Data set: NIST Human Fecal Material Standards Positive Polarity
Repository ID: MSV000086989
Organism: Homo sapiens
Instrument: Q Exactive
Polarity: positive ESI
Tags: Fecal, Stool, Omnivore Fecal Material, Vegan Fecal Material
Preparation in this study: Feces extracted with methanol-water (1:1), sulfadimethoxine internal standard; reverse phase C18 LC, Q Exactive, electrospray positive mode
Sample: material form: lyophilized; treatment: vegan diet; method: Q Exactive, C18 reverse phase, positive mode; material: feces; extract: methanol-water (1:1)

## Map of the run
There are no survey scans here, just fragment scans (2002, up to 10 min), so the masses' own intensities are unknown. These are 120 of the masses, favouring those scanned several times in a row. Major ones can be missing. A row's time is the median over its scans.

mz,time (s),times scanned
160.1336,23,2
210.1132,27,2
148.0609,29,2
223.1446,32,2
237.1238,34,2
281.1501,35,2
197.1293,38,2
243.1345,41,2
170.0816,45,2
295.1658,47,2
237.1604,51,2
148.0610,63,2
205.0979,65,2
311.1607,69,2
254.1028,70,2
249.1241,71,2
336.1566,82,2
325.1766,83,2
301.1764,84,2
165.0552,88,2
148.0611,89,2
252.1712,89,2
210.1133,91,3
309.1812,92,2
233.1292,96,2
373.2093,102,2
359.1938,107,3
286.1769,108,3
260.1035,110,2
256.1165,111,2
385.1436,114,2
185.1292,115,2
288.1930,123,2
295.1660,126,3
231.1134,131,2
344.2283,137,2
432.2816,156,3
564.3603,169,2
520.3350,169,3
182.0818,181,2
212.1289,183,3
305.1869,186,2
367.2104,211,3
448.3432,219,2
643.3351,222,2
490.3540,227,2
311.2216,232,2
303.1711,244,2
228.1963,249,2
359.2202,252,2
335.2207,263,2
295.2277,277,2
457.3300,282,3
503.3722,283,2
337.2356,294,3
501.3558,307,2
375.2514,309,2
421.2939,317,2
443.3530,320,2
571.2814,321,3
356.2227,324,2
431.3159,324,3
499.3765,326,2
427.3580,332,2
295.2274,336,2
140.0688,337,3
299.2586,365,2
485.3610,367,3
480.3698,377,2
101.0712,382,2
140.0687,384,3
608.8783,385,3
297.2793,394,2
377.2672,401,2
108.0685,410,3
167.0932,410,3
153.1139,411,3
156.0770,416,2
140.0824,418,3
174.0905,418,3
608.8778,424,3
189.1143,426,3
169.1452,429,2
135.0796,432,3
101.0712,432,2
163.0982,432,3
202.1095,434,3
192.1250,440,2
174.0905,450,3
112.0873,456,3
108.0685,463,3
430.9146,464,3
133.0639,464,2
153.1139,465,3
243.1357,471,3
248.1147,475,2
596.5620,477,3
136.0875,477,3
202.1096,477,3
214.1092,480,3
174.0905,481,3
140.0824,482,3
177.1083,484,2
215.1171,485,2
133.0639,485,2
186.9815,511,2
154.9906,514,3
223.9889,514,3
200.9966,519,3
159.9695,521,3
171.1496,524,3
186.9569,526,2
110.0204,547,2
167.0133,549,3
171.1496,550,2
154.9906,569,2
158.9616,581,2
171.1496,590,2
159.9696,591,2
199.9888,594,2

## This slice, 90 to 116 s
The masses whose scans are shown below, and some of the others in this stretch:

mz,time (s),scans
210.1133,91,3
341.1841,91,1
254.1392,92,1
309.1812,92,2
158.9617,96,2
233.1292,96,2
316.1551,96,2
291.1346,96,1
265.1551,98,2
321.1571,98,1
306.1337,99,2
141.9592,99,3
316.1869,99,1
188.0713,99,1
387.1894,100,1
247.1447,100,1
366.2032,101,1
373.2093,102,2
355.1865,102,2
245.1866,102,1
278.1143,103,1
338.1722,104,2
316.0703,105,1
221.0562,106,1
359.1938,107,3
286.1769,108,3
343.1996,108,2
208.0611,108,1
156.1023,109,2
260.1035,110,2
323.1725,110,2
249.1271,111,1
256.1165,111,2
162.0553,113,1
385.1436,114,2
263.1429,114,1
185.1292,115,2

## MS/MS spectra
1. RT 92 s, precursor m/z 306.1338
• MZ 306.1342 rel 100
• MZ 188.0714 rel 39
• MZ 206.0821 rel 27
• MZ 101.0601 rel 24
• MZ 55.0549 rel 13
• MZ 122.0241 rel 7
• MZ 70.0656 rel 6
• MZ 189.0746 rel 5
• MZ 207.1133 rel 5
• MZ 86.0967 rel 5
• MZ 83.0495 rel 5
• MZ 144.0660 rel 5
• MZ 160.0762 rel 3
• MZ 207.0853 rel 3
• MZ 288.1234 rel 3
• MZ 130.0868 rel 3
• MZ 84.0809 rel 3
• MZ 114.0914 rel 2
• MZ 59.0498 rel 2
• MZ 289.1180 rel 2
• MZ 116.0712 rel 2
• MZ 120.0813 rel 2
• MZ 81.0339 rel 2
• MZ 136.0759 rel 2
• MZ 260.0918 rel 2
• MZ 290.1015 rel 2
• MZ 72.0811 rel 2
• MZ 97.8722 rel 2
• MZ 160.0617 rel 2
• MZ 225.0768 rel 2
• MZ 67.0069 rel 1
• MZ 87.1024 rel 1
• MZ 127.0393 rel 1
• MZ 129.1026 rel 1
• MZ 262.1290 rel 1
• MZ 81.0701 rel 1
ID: Best ion formula, uncertain: C16H20NO5+.
Peak assignments: 306.1342 precursor; 288.1234 C16H18NO4+ (loss of H2O); 260.0918 C14H14NO4+ (loss of C2H6O); 206.0821 C11H12NO3+ (loss of C5H8O2); 188.0714 C11H10NO2+ (loss of C5H10O3); 160.0762 C10H10NO+ (loss of C6H10O4); 160.0617 C6H10NO4+ (loss of C10H10O); 144.0660 C6H10NO3+ (loss of C10H10O2); 136.0759 C8H10NO+ (loss of C8H10O4); 130.0868 C6H12NO2+ (loss of C10H8O3); 122.0241 C6H4NO2+ (loss of C10H16O3); 120.0813 C8H10N+ (loss of C8H10O5); 116.0712 C5H10NO2+ (loss of C11H10O3); 114.0914 C6H12NO+ (loss of C10H8O4); 101.0601 C5H9O2+; 86.0967 C5H12N+; 84.0809 C5H10N+; 83.0495 C5H7O+; 81.0339 C5H5O+; 72.0811 C4H10N+; 70.0656 C4H8N+; 59.0498 C3H7O+; 55.0549 C4H7+

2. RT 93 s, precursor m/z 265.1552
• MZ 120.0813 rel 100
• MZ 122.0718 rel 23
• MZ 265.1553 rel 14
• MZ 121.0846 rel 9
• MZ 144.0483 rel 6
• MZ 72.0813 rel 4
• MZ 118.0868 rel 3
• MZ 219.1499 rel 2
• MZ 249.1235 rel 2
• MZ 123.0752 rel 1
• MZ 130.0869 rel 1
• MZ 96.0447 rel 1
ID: [M+H]+, C14H20N2O3, CC(C)C(NC(=O)C(N)Cc1ccccc1)C(=O)O, Phenylalanylvaline [level 2].
Peak assignments: 265.1553 precursor; 219.1499 C13H19N2O+ (loss of CH2O2); 120.0813 C8H10N+ phenylalanine immonium; 118.0868 C5H12NO2+ (loss of C9H9NO); 72.0813 C4H10N+ valine immonium

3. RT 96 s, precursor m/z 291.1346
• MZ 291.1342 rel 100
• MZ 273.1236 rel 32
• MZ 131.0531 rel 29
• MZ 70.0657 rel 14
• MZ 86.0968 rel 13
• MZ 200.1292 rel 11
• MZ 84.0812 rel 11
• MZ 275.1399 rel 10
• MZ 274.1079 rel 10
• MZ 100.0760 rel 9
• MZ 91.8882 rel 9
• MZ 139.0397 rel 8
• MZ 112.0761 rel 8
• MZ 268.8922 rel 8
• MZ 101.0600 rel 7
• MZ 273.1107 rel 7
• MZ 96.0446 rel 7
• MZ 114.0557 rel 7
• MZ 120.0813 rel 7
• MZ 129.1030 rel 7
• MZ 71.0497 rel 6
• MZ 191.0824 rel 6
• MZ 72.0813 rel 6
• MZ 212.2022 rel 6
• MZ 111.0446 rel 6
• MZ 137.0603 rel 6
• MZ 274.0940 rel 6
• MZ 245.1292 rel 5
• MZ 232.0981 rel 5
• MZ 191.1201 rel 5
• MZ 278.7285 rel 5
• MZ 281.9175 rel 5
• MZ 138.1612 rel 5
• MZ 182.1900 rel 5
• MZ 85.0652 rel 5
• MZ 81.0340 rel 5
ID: Ion formula C15H19N2O4+; adduct and structure open.
Peak assignments: 291.1342 precursor; 274.1079 C15H16NO4+ (loss of NH3); 273.1236 C15H17N2O3+ (loss of H2O); 245.1292 C14H17N2O2+ (loss of CH2O2); 232.0981 C13H14NO3+ (loss of C2H5NO); 191.0824 C10H11N2O2+ (loss of C5H8O2); 139.0397 C7H7O3+ (loss of C8H12N2O); 137.0603 C8H9O2+ (loss of C7H10N2O2); 129.1030 C6H13N2O+ (loss of C9H6O3); 120.0813 C8H10N+ (loss of C7H9NO4); 114.0557 C5H8NO2+ (loss of C10H11NO2); 112.0761 C6H10NO+ (loss of C9H9NO3); 111.0446 C6H7O2+ (loss of C9H12N2O2); 101.0600 C5H9O2+ (loss of C10H10N2O2); 100.0760 C5H10NO+ (loss of C10H9NO3); 96.0446 C5H6NO+ (loss of C10H13NO3); 86.0968 C5H12N+; 85.0652 C5H9O+; 84.0812 C5H10N+; 81.0340 C5H5O+; 72.0813 C4H10N+; 71.0497 C4H7O+; 70.0657 C4H8N+

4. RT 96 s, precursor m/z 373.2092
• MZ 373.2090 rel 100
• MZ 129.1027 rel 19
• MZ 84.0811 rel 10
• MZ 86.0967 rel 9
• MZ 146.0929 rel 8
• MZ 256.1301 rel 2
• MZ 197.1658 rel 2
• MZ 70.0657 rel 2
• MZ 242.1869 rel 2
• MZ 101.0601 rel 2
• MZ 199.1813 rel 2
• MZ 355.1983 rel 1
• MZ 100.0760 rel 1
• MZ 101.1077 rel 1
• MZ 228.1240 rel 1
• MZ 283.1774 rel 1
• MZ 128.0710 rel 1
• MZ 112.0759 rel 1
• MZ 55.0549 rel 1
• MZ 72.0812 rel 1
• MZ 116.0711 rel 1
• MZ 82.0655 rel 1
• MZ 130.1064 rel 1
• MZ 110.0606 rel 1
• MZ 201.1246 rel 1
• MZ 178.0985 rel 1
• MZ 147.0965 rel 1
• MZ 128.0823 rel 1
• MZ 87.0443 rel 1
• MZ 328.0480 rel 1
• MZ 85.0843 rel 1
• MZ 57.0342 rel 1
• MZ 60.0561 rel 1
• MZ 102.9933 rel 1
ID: Ion C16H29N4O6+; neutral C16H28N4O6, RDBE 5; structure open.
Peak assignments: 373.2090 precursor; 355.1983 C16H27N4O5+ (loss of H2O); 283.1774 C13H23N4O3+ (loss of C3H6O3); 256.1301 C11H18N3O4+ (loss of C5H11NO2); 242.1869 C12H24N3O2+ (loss of C4H5NO4); 228.1240 C11H18NO4+ (loss of C5H11N3O2); 199.1813 C11H23N2O+ (loss of C5H6N2O5); 197.1658 C11H21N2O+ (loss of C5H8N2O5); 146.0929 C5H12N3O2+; 129.1027 C6H13N2O+; 128.0710 C6H10NO2+; 116.0711 C5H10NO2+; 112.0759 C6H10NO+; 101.1077 C5H13N2+; 101.0601 C5H9O2+; 100.0760 C5H10NO+; 86.0967 C5H12N+; 84.0811 C5H10N+; 82.0655 C5H8N+; 72.0812 C4H10N+; 70.0657 C4H8N+; 55.0549 C4H7+

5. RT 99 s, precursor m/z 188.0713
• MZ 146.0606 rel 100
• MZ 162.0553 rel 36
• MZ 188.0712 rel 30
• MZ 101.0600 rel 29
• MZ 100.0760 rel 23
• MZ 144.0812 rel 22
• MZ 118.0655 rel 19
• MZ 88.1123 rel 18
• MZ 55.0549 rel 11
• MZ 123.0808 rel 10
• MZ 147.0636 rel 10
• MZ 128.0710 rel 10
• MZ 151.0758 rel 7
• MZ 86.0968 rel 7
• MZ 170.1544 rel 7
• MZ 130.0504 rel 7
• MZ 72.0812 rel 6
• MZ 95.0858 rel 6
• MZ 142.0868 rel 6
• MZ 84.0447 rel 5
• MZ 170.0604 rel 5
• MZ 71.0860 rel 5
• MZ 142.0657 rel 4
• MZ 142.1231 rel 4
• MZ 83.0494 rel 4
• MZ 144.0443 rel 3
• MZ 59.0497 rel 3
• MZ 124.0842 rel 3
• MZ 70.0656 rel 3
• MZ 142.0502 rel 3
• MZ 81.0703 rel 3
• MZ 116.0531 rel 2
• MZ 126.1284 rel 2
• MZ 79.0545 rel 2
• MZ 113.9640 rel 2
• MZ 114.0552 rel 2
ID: Ion formula C11H10NO2+; adduct and structure open. Possibly formed in the source.
Peak assignments: 188.0712 precursor; 170.0604 C11H8NO+ (loss of H2O); 162.0553 C9H8NO2+ (loss of C2H2); 146.0606 C9H8NO+ (loss of C2H2O); 144.0812 C10H10N+ (loss of CO2); 118.0655 C8H8N+ (loss of C3H2O2); 84.0447 C4H6NO+ (loss of C7H4O)

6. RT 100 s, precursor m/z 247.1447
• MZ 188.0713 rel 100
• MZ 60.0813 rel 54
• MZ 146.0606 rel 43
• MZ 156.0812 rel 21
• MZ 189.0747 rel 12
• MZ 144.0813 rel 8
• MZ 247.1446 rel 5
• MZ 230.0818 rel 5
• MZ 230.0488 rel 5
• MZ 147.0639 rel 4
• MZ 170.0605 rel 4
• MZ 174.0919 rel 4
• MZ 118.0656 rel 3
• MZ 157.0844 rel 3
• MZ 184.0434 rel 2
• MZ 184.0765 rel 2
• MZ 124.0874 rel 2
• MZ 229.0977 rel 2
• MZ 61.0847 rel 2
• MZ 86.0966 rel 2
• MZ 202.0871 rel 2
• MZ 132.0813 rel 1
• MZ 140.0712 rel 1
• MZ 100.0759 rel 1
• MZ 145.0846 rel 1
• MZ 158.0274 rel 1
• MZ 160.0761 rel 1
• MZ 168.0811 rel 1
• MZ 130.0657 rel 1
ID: C14H18N2O2, seen as [M+H]+. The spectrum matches Hypaphorine, C[N+](C)(C)C(Cc1c[nH]c2ccccc12)C(=O)[O-] (MSI level 2).
Peak assignments: 247.1446 precursor; 188.0713 C11H10NO2+ (loss of C3H9N); 170.0605 C11H8NO+; 156.0812 C11H10N+ (loss of C3H9NO2); 146.0606 C9H8NO+ (loss of C5H11NO); 144.0813 C10H10N+ (loss of C4H9NO2); 130.0657 C9H8N+ indolylmethyl (quinolinium); 118.0656 C8H8N+ (loss of C6H11NO2); 60.0813 C3H10N+ protonated trimethylamine

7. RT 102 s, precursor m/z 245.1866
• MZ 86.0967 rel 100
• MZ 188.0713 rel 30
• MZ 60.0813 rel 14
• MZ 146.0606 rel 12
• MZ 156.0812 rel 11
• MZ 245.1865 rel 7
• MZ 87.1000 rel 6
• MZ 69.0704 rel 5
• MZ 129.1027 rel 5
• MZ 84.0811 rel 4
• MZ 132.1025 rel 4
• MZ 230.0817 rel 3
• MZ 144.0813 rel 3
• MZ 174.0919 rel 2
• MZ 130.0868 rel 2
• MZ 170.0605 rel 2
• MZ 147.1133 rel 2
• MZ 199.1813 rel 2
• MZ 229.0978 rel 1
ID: C12H25N2O3+; most likely C12H24N2O3 as [M+H]+. No structure assigned.
Peak assignments: 245.1865 precursor; 129.1027 C6H13N2O+ (loss of C6H12O2); 86.0967 C5H12N+ (loss of C7H13NO3); 84.0811 C5H10N+ (loss of C7H15NO3); 69.0704 C5H9+ (loss of C7H16N2O3); 60.0813 C3H10N+ (loss of C9H15NO3)

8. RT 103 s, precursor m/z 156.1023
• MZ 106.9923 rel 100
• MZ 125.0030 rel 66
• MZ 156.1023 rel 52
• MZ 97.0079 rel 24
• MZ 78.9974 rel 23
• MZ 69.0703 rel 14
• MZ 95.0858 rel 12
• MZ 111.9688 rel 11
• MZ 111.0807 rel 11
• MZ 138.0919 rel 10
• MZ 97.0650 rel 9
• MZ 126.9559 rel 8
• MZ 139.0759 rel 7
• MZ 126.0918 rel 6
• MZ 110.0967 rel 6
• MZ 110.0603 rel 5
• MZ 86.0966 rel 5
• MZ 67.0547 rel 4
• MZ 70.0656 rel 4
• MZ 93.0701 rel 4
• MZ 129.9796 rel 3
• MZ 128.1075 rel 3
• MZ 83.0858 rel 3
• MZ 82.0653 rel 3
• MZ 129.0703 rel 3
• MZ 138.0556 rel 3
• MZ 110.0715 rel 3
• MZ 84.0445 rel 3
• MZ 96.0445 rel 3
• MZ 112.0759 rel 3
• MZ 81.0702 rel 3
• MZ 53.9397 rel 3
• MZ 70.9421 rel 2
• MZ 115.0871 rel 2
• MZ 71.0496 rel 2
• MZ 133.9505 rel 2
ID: C8H14NO2+; most likely C8H13NO2 as [M+H]+. No structure assigned. Some main peaks are unassigned, so the spectrum may be mixed.

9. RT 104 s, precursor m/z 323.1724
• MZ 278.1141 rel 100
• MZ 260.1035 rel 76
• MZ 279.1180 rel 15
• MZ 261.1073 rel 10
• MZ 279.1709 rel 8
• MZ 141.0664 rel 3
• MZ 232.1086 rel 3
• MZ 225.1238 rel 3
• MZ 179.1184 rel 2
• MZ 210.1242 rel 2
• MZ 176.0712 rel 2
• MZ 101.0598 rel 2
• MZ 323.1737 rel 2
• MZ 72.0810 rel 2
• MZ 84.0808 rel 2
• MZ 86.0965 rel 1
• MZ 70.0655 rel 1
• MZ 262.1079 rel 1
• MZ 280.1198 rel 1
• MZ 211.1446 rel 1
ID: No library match. Ranked ion formulas (unconfirmed): C15H23N4O4+ 0.64. Top candidate: [M+H]+ of C15H22N4O4. Under C15H23N4O4+: assigned product ions: 278.1141 C13H16N3O4+, 260.1035 C13H14N3O3+. Losses from the precursor: C2H7N to 278.1141.

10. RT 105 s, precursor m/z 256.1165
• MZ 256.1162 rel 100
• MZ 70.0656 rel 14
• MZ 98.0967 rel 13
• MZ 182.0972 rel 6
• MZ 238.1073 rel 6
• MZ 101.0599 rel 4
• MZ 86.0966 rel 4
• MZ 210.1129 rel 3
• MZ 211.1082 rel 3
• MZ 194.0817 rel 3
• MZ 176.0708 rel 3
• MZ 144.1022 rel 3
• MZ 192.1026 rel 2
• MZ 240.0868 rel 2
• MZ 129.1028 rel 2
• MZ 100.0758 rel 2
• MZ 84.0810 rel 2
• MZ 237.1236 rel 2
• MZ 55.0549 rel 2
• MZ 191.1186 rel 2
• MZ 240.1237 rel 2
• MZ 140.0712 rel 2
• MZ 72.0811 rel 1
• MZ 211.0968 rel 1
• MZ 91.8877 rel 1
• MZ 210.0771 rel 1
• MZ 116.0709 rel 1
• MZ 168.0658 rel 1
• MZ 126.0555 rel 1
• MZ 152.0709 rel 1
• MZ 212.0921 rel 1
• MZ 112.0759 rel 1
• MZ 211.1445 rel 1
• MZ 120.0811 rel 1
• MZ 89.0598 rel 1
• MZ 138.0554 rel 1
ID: Best ion formula, uncertain: C10H19NNaO5+. This ion alone may not settle the call.
Peak assignments: 256.1162 precursor; 168.0658 C8H10NO3+; 152.0709 C8H10NO2+; 144.1022 C7H14NO2+ (loss of C3H5NaO3); 140.0712 C7H10NO2+; 138.0554 C7H8NO2+; 126.0555 C6H8NO2+; 120.0811 C8H10N+; 116.0709 C5H10NO2+ (loss of C5H9NaO3); 112.0759 C6H10NO+ (loss of C4H9NaO4); 101.0599 C5H9O2+ (loss of C5H10NNaO3); 100.0758 C5H10NO+ (loss of C5H9NaO4); 98.0967 C6H12N+ (loss of C4H7NaO5); 89.0598 C4H9O2+ (loss of C6H10NNaO3); 86.0966 C5H12N+ (loss of C5H7NaO5); 84.0810 C5H10N+ (loss of C5H9NaO5); 72.0811 C4H10N+ (loss of C6H9NaO5); 70.0656 C4H8N+ (loss of C6H11NaO5); 55.0549 C4H7+

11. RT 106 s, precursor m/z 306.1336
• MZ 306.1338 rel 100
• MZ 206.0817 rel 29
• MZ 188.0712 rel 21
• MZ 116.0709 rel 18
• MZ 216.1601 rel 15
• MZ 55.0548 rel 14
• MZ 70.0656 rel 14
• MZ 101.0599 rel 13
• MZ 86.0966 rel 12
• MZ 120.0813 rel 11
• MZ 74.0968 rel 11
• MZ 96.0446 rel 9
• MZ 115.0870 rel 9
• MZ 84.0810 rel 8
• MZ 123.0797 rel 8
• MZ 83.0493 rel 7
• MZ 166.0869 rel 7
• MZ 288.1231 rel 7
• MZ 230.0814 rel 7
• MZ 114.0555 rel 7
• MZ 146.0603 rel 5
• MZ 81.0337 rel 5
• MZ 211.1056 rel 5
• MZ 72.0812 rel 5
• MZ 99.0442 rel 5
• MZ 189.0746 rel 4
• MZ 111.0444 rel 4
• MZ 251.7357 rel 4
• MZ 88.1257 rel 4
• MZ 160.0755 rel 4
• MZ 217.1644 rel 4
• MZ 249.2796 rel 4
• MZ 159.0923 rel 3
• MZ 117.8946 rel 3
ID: Ion formula C16H20NO5+; adduct and structure open. This scan alone may not settle the call.
Peak assignments: 306.1338 precursor; 288.1231 C16H18NO4+ (loss of H2O); 230.0814 C13H12NO3+ (loss of C3H8O2); 206.0817 C11H12NO3+ (loss of C5H8O2); 188.0712 C11H10NO2+ (loss of C5H10O3); 166.0869 C9H12NO2+ (loss of C7H8O3); 160.0755 C10H10NO+ (loss of C6H10O4); 146.0603 C9H8NO+ (loss of C7H12O4); 120.0813 C8H10N+ (loss of C8H10O5); 116.0709 C5H10NO2+ (loss of C11H10O3); 114.0555 C5H8NO2+ (loss of C11H12O3); 111.0444 C6H7O2+ (loss of C10H13NO3); 101.0599 C5H9O2+; 99.0442 C5H7O2+; 96.0446 C5H6NO+; 86.0966 C5H12N+; 84.0810 C5H10N+; 83.0493 C5H7O+; 81.0337 C5H5O+; 74.0968 C4H12N+; 72.0812 C4H10N+; 70.0656 C4H8N+; 55.0548 C4H7+

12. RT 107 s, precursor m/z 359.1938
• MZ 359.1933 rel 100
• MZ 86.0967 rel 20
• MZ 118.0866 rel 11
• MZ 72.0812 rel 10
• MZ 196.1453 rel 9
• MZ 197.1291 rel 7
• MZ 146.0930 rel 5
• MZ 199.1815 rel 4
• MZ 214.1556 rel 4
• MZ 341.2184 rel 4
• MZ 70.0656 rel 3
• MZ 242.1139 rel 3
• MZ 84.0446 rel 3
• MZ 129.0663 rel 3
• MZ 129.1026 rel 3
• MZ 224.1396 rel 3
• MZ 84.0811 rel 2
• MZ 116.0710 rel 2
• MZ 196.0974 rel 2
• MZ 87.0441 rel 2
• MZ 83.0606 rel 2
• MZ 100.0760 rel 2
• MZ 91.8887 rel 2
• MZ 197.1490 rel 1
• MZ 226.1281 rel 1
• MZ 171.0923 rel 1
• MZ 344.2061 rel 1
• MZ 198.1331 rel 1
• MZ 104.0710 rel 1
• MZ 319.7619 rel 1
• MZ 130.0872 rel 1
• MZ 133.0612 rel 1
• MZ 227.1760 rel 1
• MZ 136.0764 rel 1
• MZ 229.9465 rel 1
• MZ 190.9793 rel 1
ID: Best ion formula, uncertain: C15H27N4O6+. This scan alone may not settle the call.
Peak assignments: 359.1933 precursor; 242.1139 C10H16N3O4+ (loss of C5H11NO2); 227.1760 C12H23N2O2+ (loss of C3H4N2O4); 224.1396 C11H18N3O2+ (loss of C4H9NO4); 214.1556 C10H20N3O2+ (loss of C5H7NO4); 199.1815 C11H23N2O+ (loss of C4H4N2O5); 197.1291 C10H17N2O2+ (loss of C5H10N2O4); 196.1453 C10H18N3O+ (loss of C5H9NO5); 196.0974 C10H14NO3+ (loss of C5H13N3O3); 171.0923 C11H11N2+; 146.0930 C5H12N3O2+; 136.0764 C8H10NO+; 133.0612 C4H9N2O3+; 130.0872 C6H12NO2+; 129.1026 C6H13N2O+; 129.0663 C5H9N2O2+; 118.0866 C5H12NO2+; 116.0710 C5H10NO2+; 104.0710 C4H10NO2+; 100.0760 C5H10NO+; 87.0441 C4H7O2+; 86.0967 C5H12N+; 84.0811 C5H10N+; 84.0446 C4H6NO+; 83.0606 C4H7N2+; 72.0812 C4H10N+; 70.0656 C4H8N+

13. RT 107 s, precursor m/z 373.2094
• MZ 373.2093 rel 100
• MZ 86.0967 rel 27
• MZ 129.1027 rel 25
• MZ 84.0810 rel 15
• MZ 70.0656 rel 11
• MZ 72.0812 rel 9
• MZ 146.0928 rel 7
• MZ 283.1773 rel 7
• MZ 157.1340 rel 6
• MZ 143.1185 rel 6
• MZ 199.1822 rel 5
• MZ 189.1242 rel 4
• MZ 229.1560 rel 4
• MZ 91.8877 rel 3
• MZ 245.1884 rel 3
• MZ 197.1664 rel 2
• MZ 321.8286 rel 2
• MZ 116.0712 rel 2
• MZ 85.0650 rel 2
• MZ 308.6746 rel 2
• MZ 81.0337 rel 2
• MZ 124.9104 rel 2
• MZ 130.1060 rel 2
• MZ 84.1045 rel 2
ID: Best ion formula, uncertain: C16H29N4O6+. This ion alone may not settle the call.
Peak assignments: 373.2093 precursor; 283.1773 C13H23N4O3+ (loss of C3H6O3); 229.1560 C11H21N2O3+ (loss of C5H8N2O3); 197.1664 C11H21N2O+ (loss of C5H8N2O5); 189.1242 C8H17N2O3+ (loss of C8H12N2O3); 157.1340 C8H17N2O+; 146.0928 C5H12N3O2+; 143.1185 C7H15N2O+; 129.1027 C6H13N2O+; 116.0712 C5H10NO2+; 86.0967 C5H12N+; 85.0650 C5H9O+; 84.0810 C5H10N+; 81.0337 C5H5O+; 72.0812 C4H10N+; 70.0656 C4H8N+

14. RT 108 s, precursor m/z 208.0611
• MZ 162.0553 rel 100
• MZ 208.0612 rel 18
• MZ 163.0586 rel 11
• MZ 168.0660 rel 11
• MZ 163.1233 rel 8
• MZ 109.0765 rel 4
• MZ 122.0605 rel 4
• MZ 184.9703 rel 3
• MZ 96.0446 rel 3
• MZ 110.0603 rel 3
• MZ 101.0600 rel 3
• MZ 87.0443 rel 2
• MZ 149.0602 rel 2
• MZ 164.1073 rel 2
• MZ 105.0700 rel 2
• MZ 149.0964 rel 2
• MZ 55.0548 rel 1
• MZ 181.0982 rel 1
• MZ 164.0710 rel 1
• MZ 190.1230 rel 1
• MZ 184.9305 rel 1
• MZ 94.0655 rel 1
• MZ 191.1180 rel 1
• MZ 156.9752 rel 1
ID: Ion formula C10H10NO4+; adduct and structure open.
Peak assignments: 208.0612 precursor; 162.0553 C9H8NO2+ (loss of CH2O2)

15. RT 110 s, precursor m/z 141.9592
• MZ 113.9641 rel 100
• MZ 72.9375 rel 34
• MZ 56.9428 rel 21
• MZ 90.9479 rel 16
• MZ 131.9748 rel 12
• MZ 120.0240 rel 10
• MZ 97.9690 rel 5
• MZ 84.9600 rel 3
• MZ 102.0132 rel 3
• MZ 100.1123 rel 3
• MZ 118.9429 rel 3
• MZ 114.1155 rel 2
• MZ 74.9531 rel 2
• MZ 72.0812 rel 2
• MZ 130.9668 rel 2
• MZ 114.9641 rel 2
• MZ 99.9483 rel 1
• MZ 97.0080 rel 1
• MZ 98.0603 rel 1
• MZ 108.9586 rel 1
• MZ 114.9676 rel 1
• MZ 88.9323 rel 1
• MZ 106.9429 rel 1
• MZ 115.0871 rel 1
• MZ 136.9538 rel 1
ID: Reads as inorganic or metal-containing ion.

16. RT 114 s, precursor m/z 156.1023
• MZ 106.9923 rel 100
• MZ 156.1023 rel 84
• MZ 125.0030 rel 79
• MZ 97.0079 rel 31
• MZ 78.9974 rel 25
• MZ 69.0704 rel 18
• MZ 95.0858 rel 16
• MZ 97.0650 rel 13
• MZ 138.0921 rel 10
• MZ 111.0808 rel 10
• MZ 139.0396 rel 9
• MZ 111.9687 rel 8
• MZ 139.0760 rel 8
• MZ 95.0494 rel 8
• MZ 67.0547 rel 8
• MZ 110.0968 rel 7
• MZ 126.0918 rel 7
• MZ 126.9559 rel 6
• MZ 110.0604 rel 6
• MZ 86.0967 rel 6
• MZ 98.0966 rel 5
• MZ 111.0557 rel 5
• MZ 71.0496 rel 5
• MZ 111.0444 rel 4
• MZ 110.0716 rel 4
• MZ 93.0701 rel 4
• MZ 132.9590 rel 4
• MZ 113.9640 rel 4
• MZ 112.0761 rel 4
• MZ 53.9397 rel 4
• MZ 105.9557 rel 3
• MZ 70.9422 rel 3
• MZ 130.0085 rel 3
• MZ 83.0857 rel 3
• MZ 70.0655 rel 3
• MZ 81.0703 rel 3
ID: C8H14NO2+; most likely C8H13NO2 as [M+H]+. No structure assigned. Some main peaks are unassigned, so the spectrum may be mixed.

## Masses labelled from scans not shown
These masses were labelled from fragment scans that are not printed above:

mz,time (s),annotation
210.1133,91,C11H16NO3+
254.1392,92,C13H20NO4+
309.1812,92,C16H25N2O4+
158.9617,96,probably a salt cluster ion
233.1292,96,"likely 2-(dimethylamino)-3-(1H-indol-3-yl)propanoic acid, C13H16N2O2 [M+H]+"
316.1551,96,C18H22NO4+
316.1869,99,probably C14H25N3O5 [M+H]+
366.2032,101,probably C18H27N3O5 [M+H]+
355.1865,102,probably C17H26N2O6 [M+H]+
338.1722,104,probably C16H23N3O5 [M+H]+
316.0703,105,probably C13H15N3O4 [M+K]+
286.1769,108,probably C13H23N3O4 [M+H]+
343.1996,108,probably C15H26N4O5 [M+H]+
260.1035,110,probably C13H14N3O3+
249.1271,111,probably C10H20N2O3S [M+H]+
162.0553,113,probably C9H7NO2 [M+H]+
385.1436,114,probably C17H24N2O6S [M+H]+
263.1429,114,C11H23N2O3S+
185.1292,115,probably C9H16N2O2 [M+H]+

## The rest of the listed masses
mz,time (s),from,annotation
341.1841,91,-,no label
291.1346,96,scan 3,C15H19N2O4+
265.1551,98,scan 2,"putatively Phenylalanylvaline, C14H20N2O3 [M+H]+"
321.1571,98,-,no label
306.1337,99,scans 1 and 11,tentatively C16H20NO5+
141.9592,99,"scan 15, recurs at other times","probably an inorganic or metal-containing ion (perhaps background, or a peak's tail)"
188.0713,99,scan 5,C11H10NO2+
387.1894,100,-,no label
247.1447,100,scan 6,"putatively Hypaphorine, C14H18N2O2 [M+H]+"
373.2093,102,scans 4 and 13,C16H29N4O6+
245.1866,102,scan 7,probably C12H24N2O3 [M+H]+
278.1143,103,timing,probably [M+H]+ of the molecule that gives 316.0703 (C13H15N3O4)
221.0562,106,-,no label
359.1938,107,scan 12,tentatively C15H27N4O6+
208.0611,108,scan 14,C10H10NO4+
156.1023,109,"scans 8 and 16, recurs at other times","probably C8H13NO2 [M+H]+ (the spectrum may be mixed) (perhaps background, or a peak's tail)"
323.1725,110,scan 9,no label
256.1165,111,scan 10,tentatively C10H19NNaO5+

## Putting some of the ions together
- At 105 s, 2 masses probably come from one molecule, C13H15N3O4: 316.0703 [M+K]+ and 278.1143 [M+H]+.